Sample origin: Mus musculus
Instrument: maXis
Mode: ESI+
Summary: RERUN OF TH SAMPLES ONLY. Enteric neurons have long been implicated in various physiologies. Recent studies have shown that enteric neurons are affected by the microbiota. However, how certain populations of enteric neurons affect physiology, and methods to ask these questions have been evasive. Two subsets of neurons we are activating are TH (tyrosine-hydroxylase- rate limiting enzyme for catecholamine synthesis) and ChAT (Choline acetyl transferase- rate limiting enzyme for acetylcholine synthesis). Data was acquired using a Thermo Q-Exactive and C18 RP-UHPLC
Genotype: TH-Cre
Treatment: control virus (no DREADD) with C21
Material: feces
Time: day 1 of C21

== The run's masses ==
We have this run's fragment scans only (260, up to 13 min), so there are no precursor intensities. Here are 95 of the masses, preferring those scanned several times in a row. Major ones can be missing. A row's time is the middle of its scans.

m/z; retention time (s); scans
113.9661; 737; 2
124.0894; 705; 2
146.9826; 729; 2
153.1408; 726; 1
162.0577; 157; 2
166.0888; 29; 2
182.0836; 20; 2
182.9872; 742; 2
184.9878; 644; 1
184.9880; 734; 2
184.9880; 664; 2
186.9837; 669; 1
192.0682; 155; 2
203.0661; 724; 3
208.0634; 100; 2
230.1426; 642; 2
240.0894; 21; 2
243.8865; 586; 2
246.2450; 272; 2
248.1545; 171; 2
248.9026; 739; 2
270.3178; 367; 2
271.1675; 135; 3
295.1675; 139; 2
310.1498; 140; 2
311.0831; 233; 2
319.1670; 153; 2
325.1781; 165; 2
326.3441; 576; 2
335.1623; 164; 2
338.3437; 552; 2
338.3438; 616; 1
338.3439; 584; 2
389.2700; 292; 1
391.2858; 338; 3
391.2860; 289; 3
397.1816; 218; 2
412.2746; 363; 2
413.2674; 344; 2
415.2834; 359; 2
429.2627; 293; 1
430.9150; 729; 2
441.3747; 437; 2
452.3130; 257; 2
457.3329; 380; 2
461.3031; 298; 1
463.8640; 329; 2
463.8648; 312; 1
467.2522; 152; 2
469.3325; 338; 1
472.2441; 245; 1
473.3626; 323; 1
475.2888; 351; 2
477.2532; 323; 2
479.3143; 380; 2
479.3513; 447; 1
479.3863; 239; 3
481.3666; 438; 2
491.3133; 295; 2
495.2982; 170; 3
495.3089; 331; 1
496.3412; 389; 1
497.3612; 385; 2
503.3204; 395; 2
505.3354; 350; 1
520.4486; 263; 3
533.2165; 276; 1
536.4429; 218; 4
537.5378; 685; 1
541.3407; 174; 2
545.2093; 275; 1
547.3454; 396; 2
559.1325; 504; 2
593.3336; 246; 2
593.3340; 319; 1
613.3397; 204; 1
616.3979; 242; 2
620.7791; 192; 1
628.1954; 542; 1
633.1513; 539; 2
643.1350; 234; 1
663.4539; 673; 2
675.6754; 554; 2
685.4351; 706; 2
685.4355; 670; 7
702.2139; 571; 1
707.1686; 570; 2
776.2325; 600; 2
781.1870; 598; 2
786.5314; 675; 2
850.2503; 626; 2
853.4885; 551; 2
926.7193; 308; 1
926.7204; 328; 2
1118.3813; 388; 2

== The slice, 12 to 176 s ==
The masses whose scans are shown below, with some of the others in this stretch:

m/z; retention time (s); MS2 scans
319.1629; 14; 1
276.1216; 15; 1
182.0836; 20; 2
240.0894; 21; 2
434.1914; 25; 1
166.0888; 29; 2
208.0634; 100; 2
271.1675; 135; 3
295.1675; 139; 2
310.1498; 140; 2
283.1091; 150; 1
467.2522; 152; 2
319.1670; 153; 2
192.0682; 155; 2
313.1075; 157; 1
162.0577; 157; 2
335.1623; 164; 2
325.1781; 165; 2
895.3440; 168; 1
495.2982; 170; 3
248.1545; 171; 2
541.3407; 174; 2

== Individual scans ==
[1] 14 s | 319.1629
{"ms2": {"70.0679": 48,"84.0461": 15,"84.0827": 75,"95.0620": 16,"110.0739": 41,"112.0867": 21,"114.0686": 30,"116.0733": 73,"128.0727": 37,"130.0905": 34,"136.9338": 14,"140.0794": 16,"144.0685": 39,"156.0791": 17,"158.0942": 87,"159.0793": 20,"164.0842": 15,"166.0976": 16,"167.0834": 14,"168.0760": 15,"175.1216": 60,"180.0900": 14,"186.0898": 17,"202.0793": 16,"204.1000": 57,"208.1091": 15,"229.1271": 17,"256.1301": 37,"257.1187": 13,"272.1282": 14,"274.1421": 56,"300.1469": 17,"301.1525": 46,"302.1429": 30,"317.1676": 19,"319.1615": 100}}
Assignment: Mass differences fit CH3NO to 274.1421. By mass alone: 128.0727 C6H10NO2+, 95.0620 C5H7N2+, 84.0827 C5H10N+, 84.0461 C4H6NO+. Possible markers: 84.0827 (lysine or pipecolate immonium), 84.0461 (glutamate or glutamine fragment).

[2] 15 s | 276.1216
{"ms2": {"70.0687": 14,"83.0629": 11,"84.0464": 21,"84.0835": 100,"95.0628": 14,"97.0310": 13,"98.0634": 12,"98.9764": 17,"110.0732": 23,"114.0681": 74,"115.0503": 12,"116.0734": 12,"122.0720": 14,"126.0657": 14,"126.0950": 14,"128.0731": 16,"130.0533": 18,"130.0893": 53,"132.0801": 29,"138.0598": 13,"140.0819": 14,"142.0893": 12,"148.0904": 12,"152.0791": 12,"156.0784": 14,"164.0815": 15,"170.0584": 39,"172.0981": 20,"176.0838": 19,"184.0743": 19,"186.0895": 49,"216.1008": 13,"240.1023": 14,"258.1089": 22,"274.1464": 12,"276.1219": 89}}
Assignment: Mass differences fit 2 H2O to 240.1023, C2H4O2 to 216.1008, C6H10O5 to 114.0681. By mass alone: 128.0731 C6H10NO2+, 115.0503 C4H7N2O2+, 84.0464 C4H6NO+. Possible markers: 84.0464 (glutamate or glutamine fragment).

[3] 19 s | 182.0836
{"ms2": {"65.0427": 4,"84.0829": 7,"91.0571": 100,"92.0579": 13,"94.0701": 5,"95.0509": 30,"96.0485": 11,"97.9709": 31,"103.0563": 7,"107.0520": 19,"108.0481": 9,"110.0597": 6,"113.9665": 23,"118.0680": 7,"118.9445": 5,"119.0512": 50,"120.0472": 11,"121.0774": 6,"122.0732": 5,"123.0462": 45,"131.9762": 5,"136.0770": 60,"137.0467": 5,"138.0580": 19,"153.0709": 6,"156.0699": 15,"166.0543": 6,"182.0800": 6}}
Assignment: Mass differences fit C2H5NO2 to 107.0520. By mass alone: 123.0462 C7H7O2+, 103.0563 C8H7+, 95.0509 C6H7O+, 84.0829 C5H10N+.

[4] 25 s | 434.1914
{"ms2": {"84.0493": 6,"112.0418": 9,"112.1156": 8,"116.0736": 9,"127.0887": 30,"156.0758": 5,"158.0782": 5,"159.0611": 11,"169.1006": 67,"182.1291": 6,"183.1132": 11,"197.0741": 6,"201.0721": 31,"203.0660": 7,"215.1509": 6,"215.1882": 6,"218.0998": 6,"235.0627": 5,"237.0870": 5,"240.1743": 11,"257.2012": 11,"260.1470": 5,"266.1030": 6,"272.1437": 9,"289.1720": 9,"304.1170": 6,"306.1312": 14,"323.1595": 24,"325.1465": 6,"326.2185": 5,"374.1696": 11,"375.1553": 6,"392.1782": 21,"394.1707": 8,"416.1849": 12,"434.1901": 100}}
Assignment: Tentative composition C17H32N5O4S2+.
Peaks:
- 112.0418 C5H6NO2+
- 127.0887 C6H11N2O+
- 159.0611 C6H11N2OS+
- 203.0660 C11H11N2S+
- 215.1882 C10H23N4O+
- 237.0870 C7H17N4OS2+
- 240.1743 C12H22N3O2+
- 257.2012 C12H25N4O2+
- 266.1030 C9H20N3O2S2+
- 289.1720 C12H25N4O2S+
- 306.1312 C15H20N3O2S+
- 325.1465 C16H25N2OS2+
- 374.1696 C15H28N5O2S2+ loss of C2H4O2
- 375.1553 C15H27N4O3S2+ loss of C2H5NO
- 416.1849 C17H30N5O3S2+ loss of H2O
- 434.1901 precursor

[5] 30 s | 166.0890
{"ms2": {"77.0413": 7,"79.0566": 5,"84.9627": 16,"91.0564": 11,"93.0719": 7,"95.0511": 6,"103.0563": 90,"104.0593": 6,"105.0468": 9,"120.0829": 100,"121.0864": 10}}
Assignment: Mass differences fit C2H5NO2 to 91.0564. By mass alone: 120.0829 C8H10N+, 103.0563 C8H7+, 95.0511 C6H7O+, 93.0719 C7H9+, 91.0564 C7H7+. Possible markers: 120.0829 (phenylalanine immonium).

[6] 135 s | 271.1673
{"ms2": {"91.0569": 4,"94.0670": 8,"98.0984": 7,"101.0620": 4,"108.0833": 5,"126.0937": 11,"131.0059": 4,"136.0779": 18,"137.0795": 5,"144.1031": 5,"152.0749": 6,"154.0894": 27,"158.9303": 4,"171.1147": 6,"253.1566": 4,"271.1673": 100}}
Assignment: Tentative composition C13H23N2O4+. A better scan would help confirm this.
Peaks:
- 94.0670 C6H8N+
- 98.0984 C6H12N+
- 101.0620 C5H9O2+
- 108.0833 C7H10N+
- 126.0937 C7H12NO+
- 136.0779 C8H10NO+
- 144.1031 C7H14NO2+
- 171.1147 C8H15N2O2+
- 253.1566 C13H21N2O3+ loss of H2O
- 271.1673 precursor

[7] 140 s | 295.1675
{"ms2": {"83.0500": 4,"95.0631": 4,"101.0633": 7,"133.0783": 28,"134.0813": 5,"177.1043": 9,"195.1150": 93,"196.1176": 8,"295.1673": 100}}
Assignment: Tentative composition C15H23N2O4+.
Peaks:
- 83.0500 C5H7O+
- 133.0783 C8H9N2+
- 177.1043 C10H13N2O+
- 195.1150 C10H15N2O2+
- 295.1673 precursor

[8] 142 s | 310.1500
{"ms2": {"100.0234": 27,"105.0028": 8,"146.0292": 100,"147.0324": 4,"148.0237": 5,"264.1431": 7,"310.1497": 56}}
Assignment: Tentative composition C16H24NO3S+.
Candidates for C16H23NO3S [M+H]+, with the chance of each:
- CCC(C)(C)c1ccc(OCC2NC(C(=O)O)CS2)cc1: 0.10
- Cc1ccc(C(C)(C)C)c(OCC2NC(C(=O)O)CS2)c1: 0.08
- not listed: 0.82
Peaks:
- 100.0234 C4H6NS+
- 105.0028 C3H5O2S+
- 146.0292 C5H8NO2S+
- 148.0237 C8H6NS+
- 264.1431 C15H22NOS+ loss of CH2O2
- 310.1497 precursor

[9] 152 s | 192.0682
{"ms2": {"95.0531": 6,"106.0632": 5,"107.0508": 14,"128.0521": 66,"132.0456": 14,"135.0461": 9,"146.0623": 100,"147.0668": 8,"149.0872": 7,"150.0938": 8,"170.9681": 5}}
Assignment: Mass differences fit CH2O2 + H2O to 128.0521. By mass alone: 128.0521 C9H6N+.

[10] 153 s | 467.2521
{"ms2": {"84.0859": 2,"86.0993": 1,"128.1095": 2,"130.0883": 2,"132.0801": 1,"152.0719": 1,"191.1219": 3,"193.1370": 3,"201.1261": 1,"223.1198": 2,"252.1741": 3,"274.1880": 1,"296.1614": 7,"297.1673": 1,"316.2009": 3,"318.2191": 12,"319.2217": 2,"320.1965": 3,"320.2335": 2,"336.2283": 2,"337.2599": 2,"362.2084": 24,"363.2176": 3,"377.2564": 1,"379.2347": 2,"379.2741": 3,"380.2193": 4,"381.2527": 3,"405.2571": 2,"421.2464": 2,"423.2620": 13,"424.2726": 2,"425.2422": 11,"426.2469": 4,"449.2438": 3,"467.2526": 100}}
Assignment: Tentative composition C22H35N4O7+.
Candidates for C22H34N4O7 [M+H]+, with the chance of each:
- CC(=O)NC(CCCCN=c1ccn(CCCCC(NC(C)=O)C(=O)O)c(C)c1O)C(=O)O: 0.23
- not listed: 0.77
Peaks:
- 128.1095 C7H14NO+
- 130.0883 C6H12NO2+
- 152.0719 C8H10NO2+
- 193.1370 C11H17N2O+
- 201.1261 C9H17N2O3+
- 252.1741 C13H22N3O2+
- 363.2176 C16H31N2O7+
- 379.2741 C20H35N4O3+ loss of C2O4
- 380.2193 C19H30N3O5+ loss of C3H5NO2
- 381.2527 C19H33N4O4+ loss of C3H2O3
- 405.2571 C21H33N4O4+ loss of CH2O3
- 421.2464 C21H33N4O5+ loss of CH2O2
- 423.2620 C21H35N4O5+ loss of CO2
- 425.2422 C20H33N4O6+ loss of C2H2O
- 449.2438 C22H33N4O6+ loss of H2O
- 467.2526 precursor

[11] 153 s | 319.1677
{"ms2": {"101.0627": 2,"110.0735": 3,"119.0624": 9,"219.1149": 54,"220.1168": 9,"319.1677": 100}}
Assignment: Tentative composition C17H23N2O4+. A better scan would help confirm this.
Peaks:
- 119.0624 C7H7N2+
- 219.1149 C12H15N2O2+
- 319.1677 precursor

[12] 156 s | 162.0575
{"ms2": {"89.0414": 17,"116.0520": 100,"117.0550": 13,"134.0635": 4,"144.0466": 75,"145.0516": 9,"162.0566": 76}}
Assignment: Mass differences fit CH2O2 to 116.0520. By mass alone: 116.0520 C8H6N+.

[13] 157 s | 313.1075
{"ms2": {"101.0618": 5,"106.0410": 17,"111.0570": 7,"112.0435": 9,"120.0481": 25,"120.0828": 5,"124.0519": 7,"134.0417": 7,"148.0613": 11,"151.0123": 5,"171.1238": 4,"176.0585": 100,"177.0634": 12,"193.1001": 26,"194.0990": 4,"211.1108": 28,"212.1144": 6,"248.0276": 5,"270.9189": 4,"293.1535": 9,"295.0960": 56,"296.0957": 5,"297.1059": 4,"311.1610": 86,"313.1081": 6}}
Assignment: [M+H]+ of C14H12N6O3, probably Pteroic acid, Nc1nc(O)c2nc(CNc3ccc(C(=O)O)cc3)cnc2n1.

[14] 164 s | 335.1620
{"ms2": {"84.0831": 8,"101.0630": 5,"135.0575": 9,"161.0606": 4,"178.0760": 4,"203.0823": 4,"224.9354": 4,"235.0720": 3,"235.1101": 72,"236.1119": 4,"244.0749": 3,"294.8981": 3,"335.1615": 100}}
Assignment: Ranked ion formulas (unconfirmed): C17H23N2O5+, score 0.19.

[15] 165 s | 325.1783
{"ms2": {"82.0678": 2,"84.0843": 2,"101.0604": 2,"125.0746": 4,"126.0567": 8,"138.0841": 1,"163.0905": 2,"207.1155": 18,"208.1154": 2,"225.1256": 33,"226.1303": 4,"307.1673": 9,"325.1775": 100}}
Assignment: Ion C16H25N2O5+, likely [M+H]+ of C16H24N2O5; structure open. A better scan would help confirm this.
Peaks:
- 101.0604 C5H9O2+
- 126.0567 C6H8NO2+
- 207.1155 C11H15N2O2+
- 208.1154 C15H14N+
- 225.1256 C11H17N2O3+
- 307.1673 C16H23N2O4+ loss of H2O
- 325.1775 precursor

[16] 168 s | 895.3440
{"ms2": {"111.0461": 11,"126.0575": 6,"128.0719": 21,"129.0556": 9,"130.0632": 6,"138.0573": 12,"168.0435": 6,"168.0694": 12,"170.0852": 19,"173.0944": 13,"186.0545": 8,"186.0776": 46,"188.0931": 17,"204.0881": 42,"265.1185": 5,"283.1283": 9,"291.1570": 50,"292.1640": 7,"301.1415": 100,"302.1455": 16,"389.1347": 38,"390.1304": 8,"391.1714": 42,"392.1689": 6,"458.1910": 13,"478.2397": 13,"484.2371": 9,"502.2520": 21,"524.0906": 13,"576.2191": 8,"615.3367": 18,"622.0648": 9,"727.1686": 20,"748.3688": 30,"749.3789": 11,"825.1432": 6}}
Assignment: By mass alone: 138.0573 C7H8NO2+, 126.0575 C6H8NO2+, 111.0461 C6H7O2+.

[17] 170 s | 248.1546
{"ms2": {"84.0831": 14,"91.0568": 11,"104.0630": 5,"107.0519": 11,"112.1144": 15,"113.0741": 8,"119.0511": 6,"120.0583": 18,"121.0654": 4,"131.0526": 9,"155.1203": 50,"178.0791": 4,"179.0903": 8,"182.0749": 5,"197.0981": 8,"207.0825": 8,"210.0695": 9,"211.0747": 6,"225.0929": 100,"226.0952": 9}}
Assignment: By mass alone: 155.1203 C8H15N2O+, 112.1144 C7H14N+.

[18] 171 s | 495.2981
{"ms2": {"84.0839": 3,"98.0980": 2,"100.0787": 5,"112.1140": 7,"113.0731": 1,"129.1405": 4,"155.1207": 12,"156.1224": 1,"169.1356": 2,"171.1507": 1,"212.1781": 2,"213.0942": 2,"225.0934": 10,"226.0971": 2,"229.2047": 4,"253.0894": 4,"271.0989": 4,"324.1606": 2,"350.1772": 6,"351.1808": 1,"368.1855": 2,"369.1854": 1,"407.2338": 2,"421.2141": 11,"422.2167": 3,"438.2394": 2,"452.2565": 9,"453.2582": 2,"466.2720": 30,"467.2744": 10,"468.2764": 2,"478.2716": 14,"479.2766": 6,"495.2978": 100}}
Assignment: Ion C28H39N4O4+, likely [M+H]+ of C28H38N4O4; structure open. Class: Macrolactams.
Candidates for C28H38N4O4 [M+H]+, with the chance of each:
- O=C1CC2NCCCNCCCCN(CCCN1)C(=O)CCc1ccc(O)c(c1)Oc1ccc2cc1 (in silico): 0.17
- not listed: 0.83
Peaks:
- 98.0980 C6H12N+
- 112.1140 C7H14N+
- 113.0731 C5H9N2O+
- 129.1405 C7H17N2+
- 155.1207 C8H15N2O+
- 169.1356 C9H17N2O+
- 171.1507 C9H19N2O+
- 212.1781 C11H22N3O+
- 213.0942 C14H13O2+
- 225.0934 C15H13O2+
- 229.2047 C11H25N4O+
- 253.0894 C16H13O3+
- 350.1772 C22H24NO3+
- 369.1854 C21H25N2O4+
- 421.2141 C25H29N2O4+ loss of C3H10N2
- 452.2565 C26H34N3O4+ loss of C2H5N
- 466.2720 C27H36N3O4+ loss of CH3N
- 478.2716 C28H36N3O4+ loss of NH3
- 495.2978 precursor

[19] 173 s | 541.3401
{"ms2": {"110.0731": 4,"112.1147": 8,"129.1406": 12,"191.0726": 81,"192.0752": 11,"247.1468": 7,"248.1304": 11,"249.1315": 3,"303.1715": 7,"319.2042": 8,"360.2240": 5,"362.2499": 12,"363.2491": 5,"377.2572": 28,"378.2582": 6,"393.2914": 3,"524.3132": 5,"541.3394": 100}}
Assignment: Ranked ion formulas (unconfirmed): C30H45N4O5+, score 0.38. By mass alone: 129.1406 C7H17N2+.

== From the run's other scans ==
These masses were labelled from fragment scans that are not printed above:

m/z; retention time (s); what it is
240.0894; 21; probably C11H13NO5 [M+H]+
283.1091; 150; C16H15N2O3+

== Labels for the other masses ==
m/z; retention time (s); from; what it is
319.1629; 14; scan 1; unknown
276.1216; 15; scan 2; unknown
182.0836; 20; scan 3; unknown
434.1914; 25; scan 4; tentatively C17H32N5O4S2+
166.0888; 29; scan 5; unknown
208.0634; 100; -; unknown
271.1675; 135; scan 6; tentatively C13H23N2O4+
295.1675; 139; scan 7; tentatively C15H23N2O4+
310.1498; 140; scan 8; tentatively C16H24NO3S+
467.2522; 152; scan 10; tentatively C22H35N4O7+
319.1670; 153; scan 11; tentatively C17H23N2O4+
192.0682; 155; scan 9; unknown
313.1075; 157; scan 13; likely Pteroic acid, C14H12N6O3 [M+H]+
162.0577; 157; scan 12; unknown
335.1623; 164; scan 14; unknown
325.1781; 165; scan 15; probably C16H24N2O5 [M+H]+
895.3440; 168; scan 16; unknown
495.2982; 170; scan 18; probably C28H38N4O4 [M+H]+
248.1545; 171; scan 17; unknown
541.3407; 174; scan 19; unknown